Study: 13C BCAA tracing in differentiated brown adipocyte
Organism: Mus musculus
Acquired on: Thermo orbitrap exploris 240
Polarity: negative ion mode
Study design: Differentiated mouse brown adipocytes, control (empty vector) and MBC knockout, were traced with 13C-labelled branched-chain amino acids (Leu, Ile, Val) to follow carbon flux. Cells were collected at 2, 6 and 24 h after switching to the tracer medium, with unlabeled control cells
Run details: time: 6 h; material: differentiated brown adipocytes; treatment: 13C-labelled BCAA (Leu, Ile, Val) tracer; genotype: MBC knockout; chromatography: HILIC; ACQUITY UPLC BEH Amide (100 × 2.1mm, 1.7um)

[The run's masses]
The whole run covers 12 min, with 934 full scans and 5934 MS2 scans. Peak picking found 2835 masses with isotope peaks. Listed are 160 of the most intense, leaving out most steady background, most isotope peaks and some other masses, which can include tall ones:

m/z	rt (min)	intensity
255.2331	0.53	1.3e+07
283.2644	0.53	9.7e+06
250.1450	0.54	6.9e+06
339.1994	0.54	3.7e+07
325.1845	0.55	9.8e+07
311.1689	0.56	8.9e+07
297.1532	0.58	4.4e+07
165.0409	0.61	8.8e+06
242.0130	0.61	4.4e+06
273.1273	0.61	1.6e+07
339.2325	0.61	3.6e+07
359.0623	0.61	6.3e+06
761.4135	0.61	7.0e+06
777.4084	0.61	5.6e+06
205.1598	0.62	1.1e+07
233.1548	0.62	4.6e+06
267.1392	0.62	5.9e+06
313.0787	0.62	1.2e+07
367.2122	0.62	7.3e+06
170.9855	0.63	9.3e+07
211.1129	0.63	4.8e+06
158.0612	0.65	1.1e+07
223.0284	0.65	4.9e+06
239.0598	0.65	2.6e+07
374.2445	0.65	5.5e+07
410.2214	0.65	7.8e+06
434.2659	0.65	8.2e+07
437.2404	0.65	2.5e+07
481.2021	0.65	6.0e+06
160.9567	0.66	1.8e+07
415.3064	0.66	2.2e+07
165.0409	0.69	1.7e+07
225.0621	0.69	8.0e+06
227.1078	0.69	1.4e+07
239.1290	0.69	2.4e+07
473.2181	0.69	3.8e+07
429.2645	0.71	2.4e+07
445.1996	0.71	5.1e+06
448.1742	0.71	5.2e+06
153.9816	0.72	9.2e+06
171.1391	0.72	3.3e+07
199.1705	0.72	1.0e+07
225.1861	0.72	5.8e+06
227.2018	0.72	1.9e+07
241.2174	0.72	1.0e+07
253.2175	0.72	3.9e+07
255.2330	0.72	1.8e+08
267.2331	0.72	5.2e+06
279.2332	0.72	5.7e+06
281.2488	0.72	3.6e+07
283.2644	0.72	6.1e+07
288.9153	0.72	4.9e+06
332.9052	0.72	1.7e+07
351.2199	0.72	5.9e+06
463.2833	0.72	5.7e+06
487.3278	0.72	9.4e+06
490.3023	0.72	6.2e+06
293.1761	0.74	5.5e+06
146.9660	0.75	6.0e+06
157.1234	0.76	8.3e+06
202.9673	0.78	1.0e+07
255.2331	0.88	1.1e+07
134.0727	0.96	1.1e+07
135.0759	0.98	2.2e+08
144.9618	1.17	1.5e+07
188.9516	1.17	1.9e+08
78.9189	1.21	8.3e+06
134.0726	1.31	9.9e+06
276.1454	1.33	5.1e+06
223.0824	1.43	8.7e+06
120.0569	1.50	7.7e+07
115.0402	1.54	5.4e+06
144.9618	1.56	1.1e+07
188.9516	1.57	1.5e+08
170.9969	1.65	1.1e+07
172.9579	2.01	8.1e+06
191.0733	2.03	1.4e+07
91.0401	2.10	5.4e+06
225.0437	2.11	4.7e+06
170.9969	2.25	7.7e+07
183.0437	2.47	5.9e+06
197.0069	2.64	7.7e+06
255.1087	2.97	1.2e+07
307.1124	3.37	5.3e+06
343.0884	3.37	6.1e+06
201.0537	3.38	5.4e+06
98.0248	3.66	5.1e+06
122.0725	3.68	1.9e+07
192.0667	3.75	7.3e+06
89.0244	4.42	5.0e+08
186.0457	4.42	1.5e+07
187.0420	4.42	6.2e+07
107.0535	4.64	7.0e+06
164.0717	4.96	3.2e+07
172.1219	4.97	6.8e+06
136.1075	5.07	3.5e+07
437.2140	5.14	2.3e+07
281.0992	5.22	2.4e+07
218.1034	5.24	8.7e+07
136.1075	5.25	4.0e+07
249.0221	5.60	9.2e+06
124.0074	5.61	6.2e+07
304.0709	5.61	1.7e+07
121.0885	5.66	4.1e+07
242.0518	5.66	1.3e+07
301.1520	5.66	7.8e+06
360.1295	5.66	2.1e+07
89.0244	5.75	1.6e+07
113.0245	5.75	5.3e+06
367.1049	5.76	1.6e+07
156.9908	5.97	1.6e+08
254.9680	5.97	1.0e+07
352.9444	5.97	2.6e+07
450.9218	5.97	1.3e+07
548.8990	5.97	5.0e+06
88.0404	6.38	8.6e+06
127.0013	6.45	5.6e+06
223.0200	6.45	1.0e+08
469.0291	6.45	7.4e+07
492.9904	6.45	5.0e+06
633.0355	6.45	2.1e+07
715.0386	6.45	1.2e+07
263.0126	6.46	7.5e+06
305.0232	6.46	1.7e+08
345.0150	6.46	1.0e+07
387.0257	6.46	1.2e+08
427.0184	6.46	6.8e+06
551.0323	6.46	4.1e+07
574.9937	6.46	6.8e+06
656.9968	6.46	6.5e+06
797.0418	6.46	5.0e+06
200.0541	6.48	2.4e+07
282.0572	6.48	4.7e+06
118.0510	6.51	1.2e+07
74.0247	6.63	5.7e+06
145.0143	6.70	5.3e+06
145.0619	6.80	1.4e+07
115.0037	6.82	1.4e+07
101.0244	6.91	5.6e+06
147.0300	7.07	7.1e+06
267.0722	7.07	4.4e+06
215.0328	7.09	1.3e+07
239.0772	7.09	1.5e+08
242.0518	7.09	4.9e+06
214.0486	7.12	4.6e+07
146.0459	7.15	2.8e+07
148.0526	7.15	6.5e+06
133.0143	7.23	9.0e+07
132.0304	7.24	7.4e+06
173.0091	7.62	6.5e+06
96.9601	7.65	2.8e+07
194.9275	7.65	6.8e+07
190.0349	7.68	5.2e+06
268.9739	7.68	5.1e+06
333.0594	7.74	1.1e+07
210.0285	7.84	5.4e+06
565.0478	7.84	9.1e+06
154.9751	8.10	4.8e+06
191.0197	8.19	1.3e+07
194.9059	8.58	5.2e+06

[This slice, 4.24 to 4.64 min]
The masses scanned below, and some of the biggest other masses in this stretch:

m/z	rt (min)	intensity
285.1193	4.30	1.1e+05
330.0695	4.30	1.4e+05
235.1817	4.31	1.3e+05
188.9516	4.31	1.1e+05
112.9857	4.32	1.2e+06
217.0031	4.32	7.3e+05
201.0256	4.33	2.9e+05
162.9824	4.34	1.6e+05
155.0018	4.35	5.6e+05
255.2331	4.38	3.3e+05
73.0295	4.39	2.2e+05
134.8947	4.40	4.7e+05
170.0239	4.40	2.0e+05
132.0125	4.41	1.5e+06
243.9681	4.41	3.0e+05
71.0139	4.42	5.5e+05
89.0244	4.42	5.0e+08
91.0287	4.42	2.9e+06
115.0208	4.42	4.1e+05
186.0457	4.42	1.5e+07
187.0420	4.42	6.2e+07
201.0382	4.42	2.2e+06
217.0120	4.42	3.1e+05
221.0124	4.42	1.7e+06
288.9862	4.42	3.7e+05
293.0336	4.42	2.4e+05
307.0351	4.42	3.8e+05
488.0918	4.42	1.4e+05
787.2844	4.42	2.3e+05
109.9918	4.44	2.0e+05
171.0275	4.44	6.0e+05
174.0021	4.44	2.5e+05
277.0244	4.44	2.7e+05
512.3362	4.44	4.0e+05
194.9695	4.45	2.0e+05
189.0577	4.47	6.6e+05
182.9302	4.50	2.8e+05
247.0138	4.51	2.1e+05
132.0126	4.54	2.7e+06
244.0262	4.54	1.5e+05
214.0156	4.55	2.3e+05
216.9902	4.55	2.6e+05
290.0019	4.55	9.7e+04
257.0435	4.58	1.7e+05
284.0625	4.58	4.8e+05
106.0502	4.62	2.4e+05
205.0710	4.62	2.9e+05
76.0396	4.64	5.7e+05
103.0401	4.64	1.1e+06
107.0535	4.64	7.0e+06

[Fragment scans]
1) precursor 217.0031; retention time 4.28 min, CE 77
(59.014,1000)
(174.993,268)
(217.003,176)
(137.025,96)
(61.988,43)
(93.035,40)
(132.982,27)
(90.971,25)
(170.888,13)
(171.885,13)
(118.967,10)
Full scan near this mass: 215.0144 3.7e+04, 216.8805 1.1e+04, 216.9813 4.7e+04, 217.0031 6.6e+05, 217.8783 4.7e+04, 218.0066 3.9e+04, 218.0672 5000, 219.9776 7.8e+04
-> Tentative formulas, best first: C4H11O6P2-, score 0.09. Precursor loses C2H2O to 174.993. Low-mass fragments fit 59.014 C2H3O2-.

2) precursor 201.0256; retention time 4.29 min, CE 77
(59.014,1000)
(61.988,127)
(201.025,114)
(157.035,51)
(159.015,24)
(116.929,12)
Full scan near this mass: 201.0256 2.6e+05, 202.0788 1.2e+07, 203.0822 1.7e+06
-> Tentative formulas, best first: C5H13O4S2-, score 0.08.

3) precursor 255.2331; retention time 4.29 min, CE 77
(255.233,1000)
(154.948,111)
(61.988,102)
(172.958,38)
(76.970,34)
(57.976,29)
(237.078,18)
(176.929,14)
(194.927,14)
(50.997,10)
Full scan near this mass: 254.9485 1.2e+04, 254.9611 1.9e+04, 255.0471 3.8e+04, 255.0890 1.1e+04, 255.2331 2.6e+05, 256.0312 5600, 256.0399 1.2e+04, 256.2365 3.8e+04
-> The ion is C16H31O2-.

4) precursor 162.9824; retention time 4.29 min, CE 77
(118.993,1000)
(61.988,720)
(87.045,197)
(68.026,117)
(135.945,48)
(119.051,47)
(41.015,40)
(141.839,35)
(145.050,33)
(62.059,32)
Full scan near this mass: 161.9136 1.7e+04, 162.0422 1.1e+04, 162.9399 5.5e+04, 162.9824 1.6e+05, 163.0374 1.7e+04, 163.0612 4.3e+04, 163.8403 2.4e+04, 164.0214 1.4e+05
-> Ion formula probably C3F5O2-. The spectrum may be mixed.

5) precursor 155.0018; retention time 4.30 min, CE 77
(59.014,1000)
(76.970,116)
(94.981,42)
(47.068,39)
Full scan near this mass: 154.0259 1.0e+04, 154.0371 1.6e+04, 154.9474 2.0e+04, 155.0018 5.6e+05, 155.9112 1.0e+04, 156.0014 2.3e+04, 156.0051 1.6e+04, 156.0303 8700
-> Ion formula probably C3H7O5S-. This scan alone may not settle the call.
Peak assignments:
59.014 = C2H3O2- (CH4O3S lost)
76.970 = CHO2S- (C2H6O3 lost)
94.981 = CH3O3S- (C2H4O2 lost)

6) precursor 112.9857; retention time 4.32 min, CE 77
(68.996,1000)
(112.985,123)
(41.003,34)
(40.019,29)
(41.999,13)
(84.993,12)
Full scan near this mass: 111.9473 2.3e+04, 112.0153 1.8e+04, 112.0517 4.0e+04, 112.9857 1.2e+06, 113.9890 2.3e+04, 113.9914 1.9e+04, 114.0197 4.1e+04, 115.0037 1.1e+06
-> [M-H]- of C2HF3O2, probably Trifluoroacetic acid, O=C(O)C(F)(F)F. Class: Carboxylic acids and derivatives.
Ranked candidates for C2HF3O2 [M-H]-:
Trifluoroacetic acid, O=C(O)C(F)(F)F, p=0.82
other, p=0.18
Peak assignments:
68.996 = CF3- (CO2 lost)
112.985 = precursor

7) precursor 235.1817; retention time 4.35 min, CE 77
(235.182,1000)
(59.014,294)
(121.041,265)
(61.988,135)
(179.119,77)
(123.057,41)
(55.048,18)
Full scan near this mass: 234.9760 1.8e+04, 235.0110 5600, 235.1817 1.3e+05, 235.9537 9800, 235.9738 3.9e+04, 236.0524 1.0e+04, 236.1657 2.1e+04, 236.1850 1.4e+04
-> Precursor loses C4H8 to 179.119. Low-mass fragments fit 123.057 C6H7N2O-.

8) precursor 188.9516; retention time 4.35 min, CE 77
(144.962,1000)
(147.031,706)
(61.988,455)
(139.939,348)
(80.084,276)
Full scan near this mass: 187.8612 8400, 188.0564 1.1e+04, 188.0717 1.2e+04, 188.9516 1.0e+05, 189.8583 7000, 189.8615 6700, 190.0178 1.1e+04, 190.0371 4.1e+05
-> Ion formula probably C7H3Cl2O2-. Some main peaks are unassigned, so the spectrum may be mixed.

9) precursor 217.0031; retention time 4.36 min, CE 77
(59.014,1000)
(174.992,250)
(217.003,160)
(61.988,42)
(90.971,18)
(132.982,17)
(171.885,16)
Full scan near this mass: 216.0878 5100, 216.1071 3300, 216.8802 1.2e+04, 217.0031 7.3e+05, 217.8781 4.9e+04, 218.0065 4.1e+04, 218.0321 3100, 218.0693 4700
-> Precursor loses C2H2O to 174.992. Low-mass fragments fit 59.014 C2H3O2-.

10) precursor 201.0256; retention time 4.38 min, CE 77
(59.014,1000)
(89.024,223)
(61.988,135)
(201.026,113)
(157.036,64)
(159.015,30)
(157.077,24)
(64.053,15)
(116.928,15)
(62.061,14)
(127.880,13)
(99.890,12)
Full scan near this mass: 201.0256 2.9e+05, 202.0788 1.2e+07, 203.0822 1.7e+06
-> Tentative formulas, best first: C5H13O4S2-, score 0.14.

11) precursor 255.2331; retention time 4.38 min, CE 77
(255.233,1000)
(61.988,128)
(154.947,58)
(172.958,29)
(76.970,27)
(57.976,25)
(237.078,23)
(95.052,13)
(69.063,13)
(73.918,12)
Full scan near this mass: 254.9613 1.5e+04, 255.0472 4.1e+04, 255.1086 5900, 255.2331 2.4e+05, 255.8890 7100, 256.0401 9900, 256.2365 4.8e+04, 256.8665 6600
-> Ion formula probably C16H31O2-.

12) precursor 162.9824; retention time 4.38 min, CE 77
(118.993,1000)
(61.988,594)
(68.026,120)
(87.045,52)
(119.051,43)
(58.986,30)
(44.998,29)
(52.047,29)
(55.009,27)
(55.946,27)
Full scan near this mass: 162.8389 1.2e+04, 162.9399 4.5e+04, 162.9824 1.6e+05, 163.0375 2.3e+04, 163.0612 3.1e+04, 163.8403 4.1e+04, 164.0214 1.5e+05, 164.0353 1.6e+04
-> Ion formula probably C3F5O2-.
Peak assignments:
118.993 = C2F5- (CO2 lost)

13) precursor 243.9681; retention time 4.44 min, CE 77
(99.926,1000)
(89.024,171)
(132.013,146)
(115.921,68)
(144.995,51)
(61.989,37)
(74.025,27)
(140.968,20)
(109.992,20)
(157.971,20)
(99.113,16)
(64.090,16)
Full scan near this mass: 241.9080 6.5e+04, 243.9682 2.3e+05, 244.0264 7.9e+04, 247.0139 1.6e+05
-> Likely inorganic or metal-containing ion.

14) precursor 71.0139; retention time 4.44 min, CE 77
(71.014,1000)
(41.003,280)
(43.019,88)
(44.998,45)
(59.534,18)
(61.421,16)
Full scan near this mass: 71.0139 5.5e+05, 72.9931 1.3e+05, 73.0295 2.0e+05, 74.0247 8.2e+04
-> The ion is C3H3O2-. Possibly formed in the source.
Peak assignments:
41.003 = C2HO- (CH2O lost)
43.019 = C2H3O- (CO lost)
44.998 = CHO2- (C2H2 lost)
71.014 = precursor

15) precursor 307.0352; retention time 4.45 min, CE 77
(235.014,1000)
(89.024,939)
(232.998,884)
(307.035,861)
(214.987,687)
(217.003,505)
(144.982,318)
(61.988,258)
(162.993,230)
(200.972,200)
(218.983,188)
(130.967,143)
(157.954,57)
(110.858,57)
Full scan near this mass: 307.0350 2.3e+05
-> Tentative formulas, best first: C7H17O9P2-, score 0.84. Under C7H17O9P2-: assigned product ions: 235.014 C4H13O7P2-, 232.998 C4H11O7P2-, 218.983 C3H9O7P2-, 217.003 C4H11O6P2-, 214.987 C4H9O6P2-, 200.972 C3H7O6P2-, 162.993 CH9O5P2-, 144.982 CH7O4P2-, 89.024 C3H5O3-. Precursor loses C6H10O5 to 144.982.

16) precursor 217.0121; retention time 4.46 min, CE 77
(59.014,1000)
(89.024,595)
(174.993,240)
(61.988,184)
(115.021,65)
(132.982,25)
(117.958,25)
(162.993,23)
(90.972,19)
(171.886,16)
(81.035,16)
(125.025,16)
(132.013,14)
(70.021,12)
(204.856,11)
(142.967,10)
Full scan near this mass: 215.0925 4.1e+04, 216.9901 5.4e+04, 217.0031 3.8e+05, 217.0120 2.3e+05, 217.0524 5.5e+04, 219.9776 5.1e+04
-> Tentative formulas, best first: C4H10O8P-, score 0.52. Under C4H10O8P-: peaks explained: 89.024 C3H5O3-, 59.014 C2H3O2-. The spectrum may be mixed.

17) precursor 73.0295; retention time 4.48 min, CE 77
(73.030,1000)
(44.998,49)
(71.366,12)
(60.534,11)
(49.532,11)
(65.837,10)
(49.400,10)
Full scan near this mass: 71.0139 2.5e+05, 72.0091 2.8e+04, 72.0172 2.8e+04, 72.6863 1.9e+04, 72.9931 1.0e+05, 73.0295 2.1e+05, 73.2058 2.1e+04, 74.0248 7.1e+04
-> The ion is C3H5O2-. This scan alone may not settle the call.

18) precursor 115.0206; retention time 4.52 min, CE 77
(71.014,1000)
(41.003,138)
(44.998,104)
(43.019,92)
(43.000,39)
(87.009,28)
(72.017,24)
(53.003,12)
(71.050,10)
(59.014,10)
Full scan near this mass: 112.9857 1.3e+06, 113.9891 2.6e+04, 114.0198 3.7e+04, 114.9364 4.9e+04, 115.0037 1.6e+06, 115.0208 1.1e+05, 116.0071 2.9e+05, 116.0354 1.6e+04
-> Low-mass fragments fit 43.019 C2H3O-, 41.003 C2HO-. The spectrum may be mixed.

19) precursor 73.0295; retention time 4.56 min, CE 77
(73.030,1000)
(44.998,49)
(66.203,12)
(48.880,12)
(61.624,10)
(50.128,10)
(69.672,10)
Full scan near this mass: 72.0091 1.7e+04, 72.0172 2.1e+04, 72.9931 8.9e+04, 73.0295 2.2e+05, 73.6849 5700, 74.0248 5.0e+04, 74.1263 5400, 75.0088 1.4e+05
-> The ion is C3H5O2-. This scan alone may not settle the call.

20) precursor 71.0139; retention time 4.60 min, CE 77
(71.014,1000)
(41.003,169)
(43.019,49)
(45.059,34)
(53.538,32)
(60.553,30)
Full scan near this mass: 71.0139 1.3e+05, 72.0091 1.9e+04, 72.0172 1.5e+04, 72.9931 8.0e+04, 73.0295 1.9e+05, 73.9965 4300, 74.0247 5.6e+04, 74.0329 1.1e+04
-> The ion is C3H3O2-. Possibly formed in the source.
Peak assignments:
41.003 = C2HO- (CH2O lost)
43.019 = C2H3O- (CO lost)
71.014 = precursor

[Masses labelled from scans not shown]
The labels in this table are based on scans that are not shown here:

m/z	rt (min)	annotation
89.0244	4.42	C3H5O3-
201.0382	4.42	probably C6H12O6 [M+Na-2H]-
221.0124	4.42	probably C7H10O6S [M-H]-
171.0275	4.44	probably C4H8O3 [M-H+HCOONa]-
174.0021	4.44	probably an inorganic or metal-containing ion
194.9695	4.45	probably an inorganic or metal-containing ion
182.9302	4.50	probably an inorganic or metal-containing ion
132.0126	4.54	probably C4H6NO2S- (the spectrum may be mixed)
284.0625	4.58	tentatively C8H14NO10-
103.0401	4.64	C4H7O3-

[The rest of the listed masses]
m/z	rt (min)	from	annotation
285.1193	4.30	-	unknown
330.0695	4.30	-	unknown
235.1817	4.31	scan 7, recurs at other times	unknown (perhaps background, or a peak's tail)
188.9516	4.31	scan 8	tentatively C7H3Cl2O2- (the spectrum may be mixed)
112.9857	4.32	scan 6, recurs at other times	likely Trifluoroacetic acid, C2HF3O2 [M-H]-, usually a lab contaminant (perhaps background, or a peak's tail)
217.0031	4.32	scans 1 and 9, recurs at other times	unknown (perhaps background, or a peak's tail)
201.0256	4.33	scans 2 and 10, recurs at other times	unknown (perhaps background, or a peak's tail)
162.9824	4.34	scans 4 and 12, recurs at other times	tentatively C3F5O2- (the spectrum may be mixed) (perhaps background, or a peak's tail)
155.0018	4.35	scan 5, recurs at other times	tentatively C3H7O5S- (perhaps background, or a peak's tail)
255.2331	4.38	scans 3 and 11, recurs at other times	probably C16H31O2- (perhaps background, or a peak's tail)
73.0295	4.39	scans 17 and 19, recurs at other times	probably C3H5O2- (perhaps background, or a peak's tail)
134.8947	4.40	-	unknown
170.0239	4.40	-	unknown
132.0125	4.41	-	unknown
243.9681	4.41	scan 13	probably an inorganic or metal-containing ion
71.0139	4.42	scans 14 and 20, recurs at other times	C3H3O2- (perhaps background, or a peak's tail)
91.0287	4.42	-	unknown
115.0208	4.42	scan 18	unknown
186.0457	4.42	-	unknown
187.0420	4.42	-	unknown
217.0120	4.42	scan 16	unknown
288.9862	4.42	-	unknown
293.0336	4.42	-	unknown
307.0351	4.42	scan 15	unknown
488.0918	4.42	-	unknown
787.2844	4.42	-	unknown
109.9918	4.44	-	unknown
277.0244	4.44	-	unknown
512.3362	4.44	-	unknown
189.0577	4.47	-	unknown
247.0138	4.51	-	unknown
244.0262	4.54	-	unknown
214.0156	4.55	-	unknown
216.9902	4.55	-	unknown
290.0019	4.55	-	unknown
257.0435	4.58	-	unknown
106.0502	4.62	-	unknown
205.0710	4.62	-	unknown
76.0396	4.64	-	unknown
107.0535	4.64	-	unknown